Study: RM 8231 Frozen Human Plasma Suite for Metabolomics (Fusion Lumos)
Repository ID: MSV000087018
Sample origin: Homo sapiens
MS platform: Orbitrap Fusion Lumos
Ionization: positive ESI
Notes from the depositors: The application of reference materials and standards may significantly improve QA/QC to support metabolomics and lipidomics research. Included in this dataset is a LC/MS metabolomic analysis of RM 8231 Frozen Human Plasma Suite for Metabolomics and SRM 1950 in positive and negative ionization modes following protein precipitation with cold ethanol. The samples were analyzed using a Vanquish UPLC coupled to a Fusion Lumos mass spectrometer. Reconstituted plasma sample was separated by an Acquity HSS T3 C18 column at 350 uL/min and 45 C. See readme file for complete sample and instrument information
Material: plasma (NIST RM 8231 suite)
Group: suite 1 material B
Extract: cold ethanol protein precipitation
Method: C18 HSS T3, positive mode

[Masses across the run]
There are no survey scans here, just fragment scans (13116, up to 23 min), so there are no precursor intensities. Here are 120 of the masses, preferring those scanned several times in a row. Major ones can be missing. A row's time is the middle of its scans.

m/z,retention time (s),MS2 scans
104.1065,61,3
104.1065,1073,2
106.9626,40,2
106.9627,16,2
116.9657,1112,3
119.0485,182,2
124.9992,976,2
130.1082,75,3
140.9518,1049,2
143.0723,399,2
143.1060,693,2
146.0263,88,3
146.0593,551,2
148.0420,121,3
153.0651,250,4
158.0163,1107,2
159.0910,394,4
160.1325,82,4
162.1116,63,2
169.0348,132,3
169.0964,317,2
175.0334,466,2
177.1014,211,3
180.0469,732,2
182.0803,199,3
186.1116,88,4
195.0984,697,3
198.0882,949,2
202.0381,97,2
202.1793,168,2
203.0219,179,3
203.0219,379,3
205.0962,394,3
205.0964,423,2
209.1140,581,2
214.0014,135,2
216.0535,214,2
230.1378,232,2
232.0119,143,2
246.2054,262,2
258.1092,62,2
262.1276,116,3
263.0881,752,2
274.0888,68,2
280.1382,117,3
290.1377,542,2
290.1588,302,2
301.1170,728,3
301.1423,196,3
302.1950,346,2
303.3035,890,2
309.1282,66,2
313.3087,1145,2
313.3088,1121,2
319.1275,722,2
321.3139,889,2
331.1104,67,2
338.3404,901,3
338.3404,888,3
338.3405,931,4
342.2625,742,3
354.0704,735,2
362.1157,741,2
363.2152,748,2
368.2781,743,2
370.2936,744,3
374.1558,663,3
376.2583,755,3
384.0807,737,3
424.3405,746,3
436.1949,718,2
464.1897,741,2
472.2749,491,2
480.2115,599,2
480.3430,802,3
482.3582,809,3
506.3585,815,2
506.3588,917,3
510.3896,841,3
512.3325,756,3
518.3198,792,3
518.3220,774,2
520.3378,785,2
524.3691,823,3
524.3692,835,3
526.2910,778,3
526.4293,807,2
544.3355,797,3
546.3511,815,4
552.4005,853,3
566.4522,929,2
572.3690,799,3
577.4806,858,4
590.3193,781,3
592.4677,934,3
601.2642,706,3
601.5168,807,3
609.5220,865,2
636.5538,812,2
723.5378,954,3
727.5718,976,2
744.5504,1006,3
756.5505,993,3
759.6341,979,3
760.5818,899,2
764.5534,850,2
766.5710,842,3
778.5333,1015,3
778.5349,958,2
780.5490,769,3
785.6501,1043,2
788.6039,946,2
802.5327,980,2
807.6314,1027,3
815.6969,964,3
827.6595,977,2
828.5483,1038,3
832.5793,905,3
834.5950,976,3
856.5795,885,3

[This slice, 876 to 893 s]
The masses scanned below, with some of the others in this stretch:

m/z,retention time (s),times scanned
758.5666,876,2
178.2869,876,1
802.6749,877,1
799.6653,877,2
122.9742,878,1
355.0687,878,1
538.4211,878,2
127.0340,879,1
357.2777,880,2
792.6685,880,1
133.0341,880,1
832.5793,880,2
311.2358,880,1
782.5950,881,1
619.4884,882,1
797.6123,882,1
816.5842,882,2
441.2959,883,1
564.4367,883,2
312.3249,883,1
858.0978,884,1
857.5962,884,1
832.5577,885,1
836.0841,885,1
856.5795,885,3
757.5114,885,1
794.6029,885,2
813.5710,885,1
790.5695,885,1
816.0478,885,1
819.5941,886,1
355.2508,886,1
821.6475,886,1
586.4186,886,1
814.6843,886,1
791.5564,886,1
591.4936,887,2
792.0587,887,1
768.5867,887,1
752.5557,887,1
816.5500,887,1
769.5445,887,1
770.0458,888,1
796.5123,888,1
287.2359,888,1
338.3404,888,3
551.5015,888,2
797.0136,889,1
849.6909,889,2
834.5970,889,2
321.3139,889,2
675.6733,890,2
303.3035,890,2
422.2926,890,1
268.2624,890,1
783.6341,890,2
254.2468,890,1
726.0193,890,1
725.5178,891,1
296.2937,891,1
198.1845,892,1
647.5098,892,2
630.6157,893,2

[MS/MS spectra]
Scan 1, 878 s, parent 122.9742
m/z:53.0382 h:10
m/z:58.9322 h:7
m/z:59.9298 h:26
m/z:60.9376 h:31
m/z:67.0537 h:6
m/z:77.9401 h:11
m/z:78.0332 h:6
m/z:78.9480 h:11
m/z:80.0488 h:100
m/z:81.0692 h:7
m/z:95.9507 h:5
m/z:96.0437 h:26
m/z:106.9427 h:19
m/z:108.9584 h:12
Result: Unknown.

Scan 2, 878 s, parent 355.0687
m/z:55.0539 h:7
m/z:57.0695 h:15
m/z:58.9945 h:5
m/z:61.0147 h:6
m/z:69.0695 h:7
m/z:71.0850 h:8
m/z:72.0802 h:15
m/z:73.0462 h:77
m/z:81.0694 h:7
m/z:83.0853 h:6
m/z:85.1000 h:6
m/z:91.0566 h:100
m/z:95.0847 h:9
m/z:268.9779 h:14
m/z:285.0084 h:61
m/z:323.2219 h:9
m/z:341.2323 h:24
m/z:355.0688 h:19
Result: Likely metal adduct ion. (p = 0.97)

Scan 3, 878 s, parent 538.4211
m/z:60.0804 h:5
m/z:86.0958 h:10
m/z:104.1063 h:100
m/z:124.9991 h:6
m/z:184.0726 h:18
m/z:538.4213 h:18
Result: Likely formula C28H60NO6P ([M+H]+, ion C28H61NO6P+). (p = 0.88). Likely class: Glycerophospholipids.
Peak formulas, by exact mass:
- m/z 60.0804 C3H10N+
- m/z 86.0958 C5H12N+
- m/z 104.1063 C5H14NO+
- m/z 124.9991 C2H6O4P+
- m/z 184.0726 C5H15NO4P+
- m/z 538.4213 C28H61NO6P+ precursor

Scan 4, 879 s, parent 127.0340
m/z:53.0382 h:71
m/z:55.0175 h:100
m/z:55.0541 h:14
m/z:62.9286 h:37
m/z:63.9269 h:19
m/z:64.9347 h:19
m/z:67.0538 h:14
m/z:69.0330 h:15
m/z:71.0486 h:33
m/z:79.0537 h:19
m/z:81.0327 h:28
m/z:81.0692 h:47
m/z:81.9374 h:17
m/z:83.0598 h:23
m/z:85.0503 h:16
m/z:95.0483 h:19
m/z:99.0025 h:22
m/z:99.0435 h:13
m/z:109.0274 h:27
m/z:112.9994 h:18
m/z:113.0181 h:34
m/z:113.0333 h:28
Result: Losses from the precursor: C2H4 to 99.0025. By mass alone: 53.0382 C4H5+.

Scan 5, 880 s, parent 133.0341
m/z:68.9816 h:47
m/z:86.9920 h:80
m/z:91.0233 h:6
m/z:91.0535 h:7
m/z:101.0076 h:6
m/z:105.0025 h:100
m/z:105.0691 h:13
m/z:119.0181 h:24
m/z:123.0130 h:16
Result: Probably not a sample metabolite as such: magnesium adduct ion, MgC3H9O4+. (p = 0.97)

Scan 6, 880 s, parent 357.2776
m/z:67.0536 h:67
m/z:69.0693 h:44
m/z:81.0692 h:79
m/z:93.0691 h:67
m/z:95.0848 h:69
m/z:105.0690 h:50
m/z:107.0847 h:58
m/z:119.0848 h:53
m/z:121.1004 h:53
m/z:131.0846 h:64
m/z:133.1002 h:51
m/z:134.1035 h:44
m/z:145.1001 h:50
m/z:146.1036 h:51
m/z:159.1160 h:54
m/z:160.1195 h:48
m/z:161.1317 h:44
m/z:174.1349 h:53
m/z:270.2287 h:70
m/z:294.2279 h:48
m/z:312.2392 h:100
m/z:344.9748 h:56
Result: Tentative composition C24H37O2+. (p = 0.78).
Peak formulas, by exact mass:
- m/z 67.0536 C5H7+
- m/z 69.0693 C5H9+
- m/z 81.0692 C6H9+
- m/z 93.0691 C7H9+
- m/z 95.0848 C7H11+
- m/z 105.0690 C8H9+
- m/z 107.0847 C8H11+
- m/z 119.0848 C9H11+
- m/z 121.1004 C9H13+
- m/z 131.0846 C10H11+
- m/z 133.1002 C10H13+
- m/z 145.1001 C11H13+
- m/z 159.1160 C12H15+
- m/z 161.1317 C12H17+

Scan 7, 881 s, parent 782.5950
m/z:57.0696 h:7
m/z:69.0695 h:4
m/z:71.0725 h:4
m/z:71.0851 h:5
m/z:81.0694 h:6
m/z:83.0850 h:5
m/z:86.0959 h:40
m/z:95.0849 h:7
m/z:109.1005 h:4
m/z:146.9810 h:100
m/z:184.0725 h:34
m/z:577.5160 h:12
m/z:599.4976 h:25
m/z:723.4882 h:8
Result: Tentative composition C45H83NO7P+. What was isolated is the M+2 isotope of that ion. (p = 0.51)

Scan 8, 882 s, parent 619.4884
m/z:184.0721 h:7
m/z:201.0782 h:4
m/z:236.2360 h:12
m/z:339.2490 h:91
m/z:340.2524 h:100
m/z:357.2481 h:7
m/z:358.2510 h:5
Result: Tentative composition C36H68NaO6+. A better scan would help confirm this. Some main peaks are unassigned, so the spectrum may be mixed.

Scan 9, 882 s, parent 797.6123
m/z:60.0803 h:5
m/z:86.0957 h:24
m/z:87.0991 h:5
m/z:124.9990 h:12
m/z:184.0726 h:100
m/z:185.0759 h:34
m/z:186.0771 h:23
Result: Tentative composition C45H86N2O7P+. Another ion of the same compound would help confirm this. (p = 0.55).
Peak formulas, by exact mass:
- m/z 60.0803 C3H10N+
- m/z 86.0957 C5H12N+
- m/z 124.9990 C2H6O4P+
- m/z 184.0726 C5H15NO4P+

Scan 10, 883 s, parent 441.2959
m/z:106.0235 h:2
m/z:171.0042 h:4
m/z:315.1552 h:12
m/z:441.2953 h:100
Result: Tentatively Diisononyl phthalate, CC(C)CCCCCCOC(=O)c1ccccc1C(=O)OCCCCCCC(C)C or a related isomer (C26H42O4, [M+Na]+). (p = 0.52). Likely class: Benzene and substituted derivatives.
Ranked candidates for C26H42O4 [M+Na]+:
- 41% Diisononyl phthalate, CC(C)CCCCCCOC(=O)c1ccccc1C(=O)OCCCCCCC(C)C
- 7% Bis(3,5,5-trimethylhexyl) phthalate, CC(CCOC(=O)c1ccccc1C(=O)OCCC(C)CC(C)(C)C)CC(C)(C)C
- 3% bis(2-methyloctyl) benzene-1,2-dicarboxylate, CCCCCCC(C)COC(=O)c1ccccc1C(=O)OCC(C)CCCCCC
- 49% other
Peak formulas, by exact mass:
- m/z 315.1552 C17H24NaO4+
- m/z 441.2953 C26H42NaO4+ precursor

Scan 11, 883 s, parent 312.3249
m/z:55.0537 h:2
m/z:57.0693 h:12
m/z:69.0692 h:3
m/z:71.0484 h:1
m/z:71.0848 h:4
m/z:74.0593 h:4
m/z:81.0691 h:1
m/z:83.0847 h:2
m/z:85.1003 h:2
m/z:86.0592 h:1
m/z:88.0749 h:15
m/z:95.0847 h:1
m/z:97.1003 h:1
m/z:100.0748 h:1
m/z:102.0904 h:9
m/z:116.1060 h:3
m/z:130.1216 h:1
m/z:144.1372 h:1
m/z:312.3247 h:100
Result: Tentatively Icosanamide, CCCCCCCCCCCCCCCCCCCC(N)=O or a related isomer (C20H41NO, [M+H]+). (p = 0.53). Likely class: Fatty Acyls.
Ranked candidates for C20H41NO [M+H]+:
- 35% Icosanamide, CCCCCCCCCCCCCCCCCCCC(N)=O
- 65% other
Peak formulas, by exact mass:
- m/z 55.0537 C4H7+
- m/z 57.0693 C4H9+
- m/z 69.0692 C5H9+
- m/z 71.0484 C4H7O+
- m/z 71.0848 C5H11+
- m/z 74.0593 C3H8NO+
- m/z 81.0691 C6H9+
- m/z 83.0847 C6H11+
- m/z 85.1003 C6H13+
- m/z 86.0592 C4H8NO+
- m/z 88.0749 C4H10NO+
- m/z 95.0847 C7H11+
- m/z 97.1003 C7H13+
- m/z 100.0748 C5H10NO+
- m/z 102.0904 C5H12NO+
- m/z 116.1060 C6H14NO+
- m/z 130.1216 C7H16NO+
- m/z 144.1372 C8H18NO+
- m/z 312.3247 C20H42NO+ precursor

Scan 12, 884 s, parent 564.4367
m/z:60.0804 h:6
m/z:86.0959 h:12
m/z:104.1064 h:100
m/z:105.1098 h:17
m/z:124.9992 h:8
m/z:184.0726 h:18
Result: Likely formula C30H62NO6P ([M+H]+, ion C30H63NO6P+). (p = 0.93). Likely class: Glycerophospholipids.
Peak formulas, by exact mass:
- m/z 60.0804 C3H10N+
- m/z 86.0959 C5H12N+
- m/z 104.1064 C5H14NO+
- m/z 124.9992 C2H6O4P+
- m/z 184.0726 C5H15NO4P+

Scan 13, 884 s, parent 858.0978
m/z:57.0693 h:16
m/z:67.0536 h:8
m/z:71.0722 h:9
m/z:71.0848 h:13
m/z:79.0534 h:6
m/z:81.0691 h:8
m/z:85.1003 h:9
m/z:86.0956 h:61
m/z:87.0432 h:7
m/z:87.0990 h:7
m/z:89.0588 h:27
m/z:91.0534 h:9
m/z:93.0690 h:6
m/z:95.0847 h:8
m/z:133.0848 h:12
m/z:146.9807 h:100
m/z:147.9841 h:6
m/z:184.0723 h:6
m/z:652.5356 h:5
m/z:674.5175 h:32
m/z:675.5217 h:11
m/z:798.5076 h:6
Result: By mass alone: 133.0848 C6H13O3+, 95.0847 C7H11+, 93.0690 C7H9+, 91.0534 C7H7+, 89.0588 C4H9O2+, 87.0432 C4H7O2+, 86.0956 C5H12N+, 85.1003 C6H13+, 81.0691 C6H9+, 79.0534 C6H7+, 71.0848 C5H11+, 67.0536 C5H7+, 57.0693 C4H9+.

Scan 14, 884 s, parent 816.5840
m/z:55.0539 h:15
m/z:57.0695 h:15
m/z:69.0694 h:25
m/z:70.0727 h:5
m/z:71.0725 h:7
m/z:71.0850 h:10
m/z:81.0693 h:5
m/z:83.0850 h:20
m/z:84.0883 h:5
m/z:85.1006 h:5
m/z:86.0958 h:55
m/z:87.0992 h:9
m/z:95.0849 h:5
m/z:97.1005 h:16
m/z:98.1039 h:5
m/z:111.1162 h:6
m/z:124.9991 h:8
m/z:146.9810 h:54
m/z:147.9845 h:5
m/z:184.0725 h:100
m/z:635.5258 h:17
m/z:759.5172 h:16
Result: By mass alone: 111.1162 C8H15+, 97.1005 C7H13+, 86.0958 C5H12N+, 85.1006 C6H13+, 83.0850 C6H11+, 71.0850 C5H11+, 69.0694 C5H9+, 57.0695 C4H9+, 55.0539 C4H7+.

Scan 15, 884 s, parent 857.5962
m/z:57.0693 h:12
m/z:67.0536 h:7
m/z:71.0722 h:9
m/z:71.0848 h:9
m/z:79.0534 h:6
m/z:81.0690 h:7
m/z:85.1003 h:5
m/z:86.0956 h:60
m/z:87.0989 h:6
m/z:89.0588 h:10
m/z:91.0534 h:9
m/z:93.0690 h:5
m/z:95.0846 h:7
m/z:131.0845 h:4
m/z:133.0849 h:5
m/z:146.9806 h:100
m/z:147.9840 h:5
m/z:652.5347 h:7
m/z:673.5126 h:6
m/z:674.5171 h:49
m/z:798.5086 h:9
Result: By mass alone: 95.0846 C7H11+, 93.0690 C7H9+, 91.0534 C7H7+, 89.0588 C4H9O2+, 86.0956 C5H12N+, 85.1003 C6H13+, 81.0690 C6H9+, 79.0534 C6H7+, 71.0848 C5H11+, 67.0536 C5H7+, 57.0693 C4H9+.

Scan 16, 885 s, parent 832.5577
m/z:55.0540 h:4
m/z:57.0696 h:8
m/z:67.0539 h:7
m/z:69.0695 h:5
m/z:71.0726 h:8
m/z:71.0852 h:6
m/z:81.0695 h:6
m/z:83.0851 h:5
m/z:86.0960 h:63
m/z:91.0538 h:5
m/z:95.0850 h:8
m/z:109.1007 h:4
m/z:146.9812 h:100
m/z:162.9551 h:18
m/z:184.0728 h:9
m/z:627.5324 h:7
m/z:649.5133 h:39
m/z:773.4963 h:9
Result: By mass alone: 95.0850 C7H11+, 91.0538 C7H7+, 86.0960 C5H12N+, 81.0695 C6H9+, 71.0852 C5H11+, 67.0539 C5H7+, 57.0696 C4H9+.

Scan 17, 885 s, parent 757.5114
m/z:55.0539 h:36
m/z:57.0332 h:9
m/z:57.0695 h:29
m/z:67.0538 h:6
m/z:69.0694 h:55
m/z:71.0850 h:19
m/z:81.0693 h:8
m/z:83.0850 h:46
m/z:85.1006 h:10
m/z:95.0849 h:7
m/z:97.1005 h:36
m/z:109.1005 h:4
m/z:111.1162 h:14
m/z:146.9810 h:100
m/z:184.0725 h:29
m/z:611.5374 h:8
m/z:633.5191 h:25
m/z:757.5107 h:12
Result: Tentative composition C43H75NaO7P+. Another ion of the same compound would help confirm this. (p = 0.88).
Peak formulas, by exact mass:
- m/z 55.0539 C4H7+
- m/z 57.0332 C3H5O+
- m/z 57.0695 C4H9+
- m/z 67.0538 C5H7+
- m/z 69.0694 C5H9+
- m/z 71.0850 C5H11+
- m/z 81.0693 C6H9+
- m/z 83.0850 C6H11+
- m/z 85.1006 C6H13+
- m/z 95.0849 C7H11+
- m/z 97.1005 C7H13+
- m/z 109.1005 C8H13+
- m/z 111.1162 C8H15+
- m/z 146.9810 C2H5NaO4P+
- m/z 611.5374 C41H71O3+
- m/z 633.5191 C41H70NaO3+
- m/z 757.5107 C43H75NaO7P+ precursor

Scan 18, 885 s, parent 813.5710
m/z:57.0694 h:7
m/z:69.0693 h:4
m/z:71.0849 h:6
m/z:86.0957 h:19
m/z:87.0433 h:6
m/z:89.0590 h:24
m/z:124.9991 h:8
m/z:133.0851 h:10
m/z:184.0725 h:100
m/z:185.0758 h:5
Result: Tentative composition C42H83N2NaO9P+. Another ion of the same compound would help confirm this. (p = 0.66).
Peak formulas, by exact mass:
- m/z 57.0694 C4H9+
- m/z 69.0693 C5H9+
- m/z 71.0849 C5H11+
- m/z 86.0957 C5H12N+
- m/z 87.0433 C4H7O2+

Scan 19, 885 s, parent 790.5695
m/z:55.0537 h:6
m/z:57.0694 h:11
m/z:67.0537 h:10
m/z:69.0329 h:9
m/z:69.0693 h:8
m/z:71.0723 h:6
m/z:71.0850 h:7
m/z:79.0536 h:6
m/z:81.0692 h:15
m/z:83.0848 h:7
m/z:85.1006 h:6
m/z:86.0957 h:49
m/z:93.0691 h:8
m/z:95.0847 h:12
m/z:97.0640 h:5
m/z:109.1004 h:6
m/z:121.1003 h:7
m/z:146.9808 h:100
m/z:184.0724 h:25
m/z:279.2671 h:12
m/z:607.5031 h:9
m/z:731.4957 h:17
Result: A weak lead: PC O-36:4, C44H82NO7P, [M+Na]+. (p = 0.53).
Peak formulas, by exact mass:
- m/z 55.0537 C4H7+
- m/z 57.0694 C4H9+
- m/z 67.0537 C5H7+
- m/z 69.0329 C4H5O+
- m/z 69.0693 C5H9+
- m/z 71.0850 C5H11+
- m/z 79.0536 C6H7+
- m/z 81.0692 C6H9+
- m/z 83.0848 C6H11+
- m/z 85.1006 C6H13+
- m/z 86.0957 C5H12N+
- m/z 93.0691 C7H9+
- m/z 95.0847 C7H11+
- m/z 97.0640 C6H9O+
- m/z 109.1004 C8H13+
- m/z 121.1003 C9H13+
- m/z 146.9808 C2H5NaO4P+
- m/z 279.2671 C19H35O+
- m/z 731.4957 C41H73NaO7P+ loss of C3H9N

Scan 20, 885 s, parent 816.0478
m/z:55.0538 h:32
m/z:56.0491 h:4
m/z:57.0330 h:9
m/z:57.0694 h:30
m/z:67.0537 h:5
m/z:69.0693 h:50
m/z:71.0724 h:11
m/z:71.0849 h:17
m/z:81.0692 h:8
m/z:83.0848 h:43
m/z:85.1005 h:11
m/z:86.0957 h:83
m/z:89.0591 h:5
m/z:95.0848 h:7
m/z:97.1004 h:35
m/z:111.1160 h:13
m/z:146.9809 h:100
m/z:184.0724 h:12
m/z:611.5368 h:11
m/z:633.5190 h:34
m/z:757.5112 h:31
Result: By mass alone: 111.1160 C8H15+, 97.1004 C7H13+, 95.0848 C7H11+, 89.0591 C4H9O2+, 86.0957 C5H12N+, 85.1005 C6H13+, 83.0848 C6H11+, 81.0692 C6H9+, 71.0849 C5H11+, 69.0693 C5H9+, 67.0537 C5H7+, 57.0694 C4H9+, 57.0330 C3H5O+, 55.0538 C4H7+.

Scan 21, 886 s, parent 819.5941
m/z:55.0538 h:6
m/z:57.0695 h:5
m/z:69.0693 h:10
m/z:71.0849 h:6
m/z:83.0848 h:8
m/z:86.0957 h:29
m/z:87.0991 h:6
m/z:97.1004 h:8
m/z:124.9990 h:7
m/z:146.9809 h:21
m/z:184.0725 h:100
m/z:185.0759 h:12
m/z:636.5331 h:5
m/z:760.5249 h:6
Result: By mass alone: 97.1004 C7H13+, 86.0957 C5H12N+, 83.0848 C6H11+, 71.0849 C5H11+, 69.0693 C5H9+, 55.0538 C4H7+.

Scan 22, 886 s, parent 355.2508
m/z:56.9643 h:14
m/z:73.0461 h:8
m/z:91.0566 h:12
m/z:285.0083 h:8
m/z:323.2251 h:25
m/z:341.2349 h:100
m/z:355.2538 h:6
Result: Formula candidates: C18H35N4OS+ 0.33.

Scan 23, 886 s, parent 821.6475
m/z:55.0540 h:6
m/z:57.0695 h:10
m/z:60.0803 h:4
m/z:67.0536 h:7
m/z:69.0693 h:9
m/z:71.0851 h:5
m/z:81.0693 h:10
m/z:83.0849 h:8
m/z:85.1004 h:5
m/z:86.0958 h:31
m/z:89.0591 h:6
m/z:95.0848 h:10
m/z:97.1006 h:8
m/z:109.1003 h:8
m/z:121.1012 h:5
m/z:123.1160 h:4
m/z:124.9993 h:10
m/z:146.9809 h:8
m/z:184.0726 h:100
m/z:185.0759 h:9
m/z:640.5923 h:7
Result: Tentative composition C46H91N2NaO6P+. (p = 0.80).
Peak formulas, by exact mass:
- m/z 55.0540 C4H7+
- m/z 57.0695 C4H9+
- m/z 60.0803 C3H10N+
- m/z 67.0536 C5H7+
- m/z 69.0693 C5H9+
- m/z 71.0851 C5H11+
- m/z 81.0693 C6H9+
- m/z 83.0849 C6H11+
- m/z 85.1004 C6H13+
- m/z 86.0958 C5H12N+
- m/z 95.0848 C7H11+
- m/z 97.1006 C7H13+
- m/z 109.1003 C8H13+
- m/z 121.1012 C9H13+
- m/z 123.1160 C9H15+
- m/z 146.9809 C2H5NaO4P+

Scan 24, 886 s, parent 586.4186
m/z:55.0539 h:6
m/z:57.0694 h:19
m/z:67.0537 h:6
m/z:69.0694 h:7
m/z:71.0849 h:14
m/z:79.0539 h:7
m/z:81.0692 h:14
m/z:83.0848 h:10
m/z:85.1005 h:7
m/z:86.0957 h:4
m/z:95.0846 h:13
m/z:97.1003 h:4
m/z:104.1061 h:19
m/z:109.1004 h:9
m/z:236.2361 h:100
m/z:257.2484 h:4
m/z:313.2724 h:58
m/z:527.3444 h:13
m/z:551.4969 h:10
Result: Elutes with scan 12, and together they fit one molecule, C30H62NO6P, as [M+H]+ there and [M+Na]+ here. A weak lead: LPC O-22:1, C30H62NO6P, [M+Na]+. A better scan would help confirm this. (p = 0.69).
Peak formulas, by exact mass:
- m/z 55.0539 C4H7+
- m/z 57.0694 C4H9+
- m/z 67.0537 C5H7+
- m/z 69.0694 C5H9+
- m/z 71.0849 C5H11+
- m/z 79.0539 C6H7+
- m/z 81.0692 C6H9+
- m/z 83.0848 C6H11+
- m/z 85.1005 C6H13+
- m/z 86.0957 C5H12N+
- m/z 95.0846 C7H11+
- m/z 97.1003 C7H13+
- m/z 104.1061 C5H14NO+
- m/z 109.1004 C8H13+
- m/z 236.2361 C16H30N+
- m/z 313.2724 C19H37O3+
- m/z 527.3444 C27H53NaO6P+ loss of C3H9N

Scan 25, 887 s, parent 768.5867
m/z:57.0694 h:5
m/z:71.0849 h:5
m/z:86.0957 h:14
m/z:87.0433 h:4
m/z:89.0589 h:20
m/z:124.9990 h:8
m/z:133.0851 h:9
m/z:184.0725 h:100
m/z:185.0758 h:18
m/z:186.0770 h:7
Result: Elutes with scan 19, and the two masses fit one molecule, C44H82NO7P, as [M+Na]+ there and [M+H]+ here. Lipid: PC O-36:4 (C44H82NO7P, [M+H]+). Sum composition; the individual chains are not resolved.
Peak formulas, by exact mass:
- m/z 57.0694 C4H9+
- m/z 71.0849 C5H11+
- m/z 86.0957 C5H12N+
- m/z 87.0433 C4H7O2+
- m/z 124.9990 C2H6O4P+
- m/z 184.0725 C5H15NO4P+

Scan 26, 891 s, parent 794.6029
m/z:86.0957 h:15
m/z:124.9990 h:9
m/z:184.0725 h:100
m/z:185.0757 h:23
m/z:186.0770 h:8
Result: Lipid: PC O-38:5 (C46H84NO7P, [M+H]+).
Peak formulas, by exact mass:
- m/z 86.0957 C5H12N+
- m/z 124.9990 C2H6O4P+
- m/z 184.0725 C5H15NO4P+

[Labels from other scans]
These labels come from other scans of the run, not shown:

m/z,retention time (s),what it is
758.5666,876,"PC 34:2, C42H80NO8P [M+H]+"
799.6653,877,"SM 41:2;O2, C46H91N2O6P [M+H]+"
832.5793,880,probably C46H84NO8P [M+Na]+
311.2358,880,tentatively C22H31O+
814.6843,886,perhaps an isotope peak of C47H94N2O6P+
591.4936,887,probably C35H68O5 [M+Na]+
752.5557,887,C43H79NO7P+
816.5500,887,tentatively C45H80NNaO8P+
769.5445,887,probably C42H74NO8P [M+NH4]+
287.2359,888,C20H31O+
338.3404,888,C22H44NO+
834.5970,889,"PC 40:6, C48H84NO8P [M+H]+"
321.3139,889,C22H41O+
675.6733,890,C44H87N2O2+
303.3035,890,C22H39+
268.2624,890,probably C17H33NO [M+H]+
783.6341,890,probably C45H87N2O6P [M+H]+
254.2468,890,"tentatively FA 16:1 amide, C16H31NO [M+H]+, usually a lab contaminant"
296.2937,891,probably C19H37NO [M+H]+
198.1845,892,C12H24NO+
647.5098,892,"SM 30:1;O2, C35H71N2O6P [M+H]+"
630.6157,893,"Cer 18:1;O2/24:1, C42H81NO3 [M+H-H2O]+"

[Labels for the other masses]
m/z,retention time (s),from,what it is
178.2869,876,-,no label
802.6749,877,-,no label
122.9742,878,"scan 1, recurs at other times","no label (perhaps background, or a peak's tail)"
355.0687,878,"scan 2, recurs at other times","probably a metal adduct ion (perhaps background, or a peak's tail)"
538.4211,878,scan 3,probably C28H60NO6P [M+H]+
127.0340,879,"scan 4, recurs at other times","no label (perhaps background, or a peak's tail)"
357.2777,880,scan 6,tentatively C24H37O2+
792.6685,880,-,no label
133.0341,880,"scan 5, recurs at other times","probably a magnesium adduct ion (perhaps background, or a peak's tail)"
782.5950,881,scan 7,perhaps an isotope peak of C45H83NO7P+
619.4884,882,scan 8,tentatively C36H68NaO6+ (the spectrum may be mixed)
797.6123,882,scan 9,tentatively C45H86N2O7P+
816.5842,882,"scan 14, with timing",probably [M+Na]+ of the molecule that gives 794.6029 (PC O-38:5)
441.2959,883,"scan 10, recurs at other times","tentatively Diisononyl phthalate or an isomer, C26H42O4 [M+Na]+, usually a lab contaminant (perhaps background, or a peak's tail)"
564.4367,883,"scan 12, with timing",probably [M+H]+ of the molecule that gives 586.4186 (tentatively LPC O-22:1)
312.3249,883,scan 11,"tentatively Icosanamide or an isomer, C20H41NO [M+H]+"
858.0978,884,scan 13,no label
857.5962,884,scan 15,no label
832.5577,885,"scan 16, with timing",probably [M+K]+ of the molecule that gives 794.6029 (PC O-38:5)
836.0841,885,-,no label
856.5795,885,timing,probably [M+Na]+ of the molecule that gives 834.5970 (PC 40:6)
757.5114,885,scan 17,tentatively C43H75NaO7P+
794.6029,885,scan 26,"PC O-38:5, C46H84NO7P [M+H]+"
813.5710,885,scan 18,tentatively C42H83N2NaO9P+
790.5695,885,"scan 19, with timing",probably [M+Na]+ of the molecule that gives 768.5867 (PC O-36:4)
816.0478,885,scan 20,no label
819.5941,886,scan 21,no label
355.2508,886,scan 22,no label
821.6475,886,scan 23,tentatively C46H91N2NaO6P+
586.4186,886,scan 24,"tentatively LPC O-22:1, C30H62NO6P [M+Na]+"
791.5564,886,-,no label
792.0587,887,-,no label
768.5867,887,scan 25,"PC O-36:4, C44H82NO7P [M+H]+"
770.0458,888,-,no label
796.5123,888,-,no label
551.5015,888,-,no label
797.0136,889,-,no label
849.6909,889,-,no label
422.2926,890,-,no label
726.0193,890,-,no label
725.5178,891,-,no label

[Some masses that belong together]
- At 885 s, 3 masses probably come from one molecule, PC O-38:5 (C46H84NO7P): 794.6029 [M+H]+, 816.5842 [M+Na]+ and 832.5577 [M+K]+.
- At 886 s, 2 masses probably come from one molecule, tentatively LPC O-22:1 (C30H62NO6P): 586.4186 [M+Na]+ and 564.4367 [M+H]+.
- At 887 s, 2 masses probably come from one molecule, PC O-36:4 (C44H82NO7P): 768.5867 [M+H]+ and 790.5695 [M+Na]+.
- At 889 s, 2 masses probably come from one molecule, PC 40:6 (C48H84NO8P): 834.5970 [M+H]+ and 856.5795 [M+Na]+.